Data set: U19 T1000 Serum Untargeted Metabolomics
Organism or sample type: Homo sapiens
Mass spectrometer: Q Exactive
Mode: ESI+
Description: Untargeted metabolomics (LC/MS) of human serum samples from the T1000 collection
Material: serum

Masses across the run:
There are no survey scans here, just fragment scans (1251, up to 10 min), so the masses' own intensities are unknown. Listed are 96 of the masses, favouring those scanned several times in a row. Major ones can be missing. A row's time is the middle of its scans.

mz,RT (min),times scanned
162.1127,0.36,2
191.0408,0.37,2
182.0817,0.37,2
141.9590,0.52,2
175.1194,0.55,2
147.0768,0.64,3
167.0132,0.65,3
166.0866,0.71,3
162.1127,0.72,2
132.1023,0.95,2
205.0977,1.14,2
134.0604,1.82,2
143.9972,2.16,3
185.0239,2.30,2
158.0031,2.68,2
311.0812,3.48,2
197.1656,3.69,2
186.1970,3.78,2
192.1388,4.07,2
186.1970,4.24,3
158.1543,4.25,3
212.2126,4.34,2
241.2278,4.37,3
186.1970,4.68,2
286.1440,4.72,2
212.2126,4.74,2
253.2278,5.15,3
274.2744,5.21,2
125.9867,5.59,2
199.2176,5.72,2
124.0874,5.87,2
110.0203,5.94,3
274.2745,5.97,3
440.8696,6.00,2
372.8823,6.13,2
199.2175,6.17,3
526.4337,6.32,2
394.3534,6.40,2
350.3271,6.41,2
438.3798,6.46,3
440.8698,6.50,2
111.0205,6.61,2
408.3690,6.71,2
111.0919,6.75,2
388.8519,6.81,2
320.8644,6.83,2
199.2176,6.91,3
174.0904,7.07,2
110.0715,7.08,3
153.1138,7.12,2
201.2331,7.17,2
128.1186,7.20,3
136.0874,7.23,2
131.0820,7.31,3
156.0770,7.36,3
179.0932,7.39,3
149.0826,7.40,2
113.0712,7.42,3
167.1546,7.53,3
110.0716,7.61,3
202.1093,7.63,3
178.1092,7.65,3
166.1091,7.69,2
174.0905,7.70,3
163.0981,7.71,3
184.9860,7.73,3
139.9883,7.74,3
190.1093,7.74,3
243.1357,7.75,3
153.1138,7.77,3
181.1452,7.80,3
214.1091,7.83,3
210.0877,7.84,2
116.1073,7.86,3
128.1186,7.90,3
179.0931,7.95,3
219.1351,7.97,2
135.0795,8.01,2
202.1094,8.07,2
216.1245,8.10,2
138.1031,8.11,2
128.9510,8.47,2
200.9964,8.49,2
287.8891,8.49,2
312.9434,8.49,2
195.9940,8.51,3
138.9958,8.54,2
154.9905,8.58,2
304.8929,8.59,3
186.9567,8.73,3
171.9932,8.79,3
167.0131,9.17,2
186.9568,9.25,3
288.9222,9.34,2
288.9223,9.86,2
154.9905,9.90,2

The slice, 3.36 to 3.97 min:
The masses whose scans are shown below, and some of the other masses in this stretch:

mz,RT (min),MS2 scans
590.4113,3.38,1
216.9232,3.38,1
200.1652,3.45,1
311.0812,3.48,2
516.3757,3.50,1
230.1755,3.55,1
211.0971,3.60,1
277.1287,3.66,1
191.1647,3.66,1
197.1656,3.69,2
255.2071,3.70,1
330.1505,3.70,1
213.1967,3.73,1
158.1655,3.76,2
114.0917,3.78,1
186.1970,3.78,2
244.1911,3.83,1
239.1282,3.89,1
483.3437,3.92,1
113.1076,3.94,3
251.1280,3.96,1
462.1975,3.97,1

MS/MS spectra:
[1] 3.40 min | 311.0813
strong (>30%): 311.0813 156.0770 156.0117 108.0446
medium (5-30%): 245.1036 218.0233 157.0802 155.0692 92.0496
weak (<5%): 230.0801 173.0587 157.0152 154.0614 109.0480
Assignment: C12H14N4O4S, seen as [M+H]+. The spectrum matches Sulfadimethoxine, COc1cc(NS(=O)(=O)c2ccc(N)cc2)nc(OC)n1 (MSI level 2). The spectrum does not separate it from Sulfadoxine (COc1ncnc(NS(=O)(=O)c2ccc(N)cc2)c1OC).
Peak formulas, by exact mass: 311.0813 = C12H15N4O4S+ precursor; 245.1036 = C12H13N4O2+ (H2O2S lost); 218.0233 = C6H8N3O4S+ (C6H7N lost); 156.0770 = C6H10N3O2+; 156.0117 = C6H6NO2S+; 154.0614 = C6H8N3O2+; 108.0446 = C6H6NO+; 92.0496 = C6H6N+

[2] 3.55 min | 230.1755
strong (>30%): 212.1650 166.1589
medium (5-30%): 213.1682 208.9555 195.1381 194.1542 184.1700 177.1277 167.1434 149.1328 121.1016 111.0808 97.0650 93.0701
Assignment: Likely formula C12H23NO3 ([M+H]+, ion C12H24NO3+).
Peak formulas, by exact mass: 212.1650 = C12H22NO2+ (H2O lost); 195.1381 = C12H19O2+ (H2O + NH3 lost); 194.1542 = C12H20NO+ (2 H2O lost); 184.1700 = C11H22NO+ (CH2O2 lost); 177.1277 = C12H17O+ (2 H2O + NH3 lost); 167.1434 = C11H19O+ (CH5NO2 lost); 166.1589 = C11H20N+ (CH2O2 + H2O lost); 149.1328 = C11H17+; 121.1016 = C9H13+; 111.0808 = C7H11O+; 97.0650 = C6H9O+; 93.0701 = C7H9+
Candidates for C12H23NO3 [M+H]+, with the chance of each: 21% 12-amino-12-oxododecanoic acid, NC(=O)CCCCCCCCCCC(=O)O (in silico); 79% none of these

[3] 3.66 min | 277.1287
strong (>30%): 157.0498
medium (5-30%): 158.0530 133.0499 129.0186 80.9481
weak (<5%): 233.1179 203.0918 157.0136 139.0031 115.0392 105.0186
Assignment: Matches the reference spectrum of Triethyl citrate. Formula C12H20O7, ion [M+H]+, structure CCOC(=O)CC(O)(CC(=O)OCC)C(=O)OCC.
Peak formulas, by exact mass: 203.0918 = C9H15O5+ (C3H6O2 lost); 157.0498 = C7H9O4+; 133.0499 = C5H9O4+; 129.0186 = C5H5O4+; 115.0392 = C5H7O3+; 105.0186 = C3H5O4+

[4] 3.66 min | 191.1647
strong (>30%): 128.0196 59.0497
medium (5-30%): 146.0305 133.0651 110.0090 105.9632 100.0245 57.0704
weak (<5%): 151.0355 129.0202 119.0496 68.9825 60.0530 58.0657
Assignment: Likely formula C10H22O3 ([M+H]+, ion C10H23O3+).
Peak formulas, by exact mass: 59.0497 = C3H7O+; 57.0704 = C4H9+
Candidates for C10H22O3 [M+H]+, with the chance of each: 27% 1-(1-butoxypropan-2-yloxy)propan-2-ol, CCCCOCC(C)OCC(C)O; 5% 2-(2-butoxypropoxy)propan-1-ol, CCCCOC(C)COC(C)CO; 3% 3-(3-butoxypropoxy)propan-1-ol, CCCCOCCCOCCCO (in silico); 3% 1-(2-butoxypropoxy)propan-2-ol, CCCCOC(C)COCC(C)O; 62% none of these

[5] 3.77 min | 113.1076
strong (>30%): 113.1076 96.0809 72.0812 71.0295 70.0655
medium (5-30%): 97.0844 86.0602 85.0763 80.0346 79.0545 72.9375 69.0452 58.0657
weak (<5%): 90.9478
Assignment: The ion is C6H13N2+.
Peak formulas, by exact mass: 113.1076 = C6H13N2+ precursor; 96.0809 = C6H10N+ (NH3 lost); 85.0763 = C4H9N2+ (C2H4 lost); 72.0812 = C4H10N+ (C2H3N lost); 70.0655 = C4H8N+ (C2H5N lost); 69.0452 = C3H5N2+ (C3H8 lost); 58.0657 = C3H8N+ (C3H5N lost)

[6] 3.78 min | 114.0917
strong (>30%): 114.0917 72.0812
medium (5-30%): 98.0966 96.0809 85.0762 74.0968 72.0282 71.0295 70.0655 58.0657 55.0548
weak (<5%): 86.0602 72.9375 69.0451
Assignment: The ion is C6H12NO+.
Peak formulas, by exact mass: 114.0917 = C6H12NO+ precursor; 96.0809 = C6H10N+ (H2O lost); 72.0812 = C4H10N+ (C2H2O lost); 70.0655 = C4H8N+ (C2H4O lost); 58.0657 = C3H8N+ (C3H4O lost); 55.0548 = C4H7+ (C2H5NO lost)

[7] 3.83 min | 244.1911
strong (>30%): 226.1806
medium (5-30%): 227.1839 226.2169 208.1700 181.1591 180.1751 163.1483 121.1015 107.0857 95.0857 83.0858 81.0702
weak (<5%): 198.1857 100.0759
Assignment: Likely formula C13H25NO3 ([M+H]+, ion C13H26NO3+).
Peak formulas, by exact mass: 226.1806 = C13H24NO2+ (H2O lost); 208.1700 = C13H22NO+ (2 H2O lost); 198.1857 = C12H24NO+ (CH2O2 lost); 181.1591 = C12H21O+ (CH5NO2 lost); 180.1751 = C12H22N+ (CH2O2 + H2O lost); 163.1483 = C12H19+; 121.1015 = C9H13+; 107.0857 = C8H11+; 100.0759 = C5H10NO+; 95.0857 = C7H11+; 83.0858 = C6H11+; 81.0702 = C6H9+
Candidates for C13H25NO3 [M+H]+, with the chance of each: 21% 13-amino-13-oxotridecanoic acid, NC(=O)CCCCCCCCCCCC(=O)O (in silico); 79% none of these

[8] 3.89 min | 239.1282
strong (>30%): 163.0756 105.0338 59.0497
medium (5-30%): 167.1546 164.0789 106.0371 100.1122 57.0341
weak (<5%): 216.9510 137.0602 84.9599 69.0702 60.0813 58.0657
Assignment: Likely formula C13H18O4 ([M+H]+, ion C13H19O4+).
Peak formulas, by exact mass: 163.0756 = C10H11O2+ (C3H8O2 lost); 105.0338 = C7H5O+; 59.0497 = C3H7O+; 57.0341 = C3H5O+
Candidates for C13H18O4 [M+H]+, with the chance of each: 5% 1-(1-hydroxypropan-2-yloxy)propan-2-yl benzoate, CC(CO)OCC(C)OC(=O)c1ccccc1; 4% 3-(3-hydroxypropoxy)propyl benzoate, O=C(OCCCOCCCO)c1ccccc1; 3% 1-(2-hydroxypropoxy)propan-2-yl benzoate, CC(O)COCC(C)OC(=O)c1ccccc1; 88% none of these

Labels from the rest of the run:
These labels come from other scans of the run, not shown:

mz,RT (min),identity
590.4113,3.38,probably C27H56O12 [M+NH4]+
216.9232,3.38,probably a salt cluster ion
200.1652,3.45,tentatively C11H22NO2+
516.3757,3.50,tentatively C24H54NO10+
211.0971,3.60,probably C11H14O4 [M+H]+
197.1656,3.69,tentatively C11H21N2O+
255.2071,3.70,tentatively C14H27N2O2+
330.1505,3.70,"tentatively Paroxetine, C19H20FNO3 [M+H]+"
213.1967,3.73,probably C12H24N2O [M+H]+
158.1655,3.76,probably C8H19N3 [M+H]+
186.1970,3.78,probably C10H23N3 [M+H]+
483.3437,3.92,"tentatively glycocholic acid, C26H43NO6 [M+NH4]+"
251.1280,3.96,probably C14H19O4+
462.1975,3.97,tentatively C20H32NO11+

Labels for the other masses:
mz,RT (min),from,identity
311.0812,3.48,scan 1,"putatively Sulfadimethoxine or an isomer, C12H14N4O4S [M+H]+, often an added standard"
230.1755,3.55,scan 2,probably C12H23NO3 [M+H]+
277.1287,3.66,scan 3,"putatively Triethyl citrate, C12H20O7 [M+H]+, usually a lab contaminant"
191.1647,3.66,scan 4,probably C10H22O3 [M+H]+
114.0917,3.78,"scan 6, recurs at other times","C6H12NO+ (perhaps background, or a peak's tail)"
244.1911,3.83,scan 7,probably C13H25NO3 [M+H]+
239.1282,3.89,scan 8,probably C13H18O4 [M+H]+
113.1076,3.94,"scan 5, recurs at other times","C6H13N2+ (perhaps background, or a peak's tail)"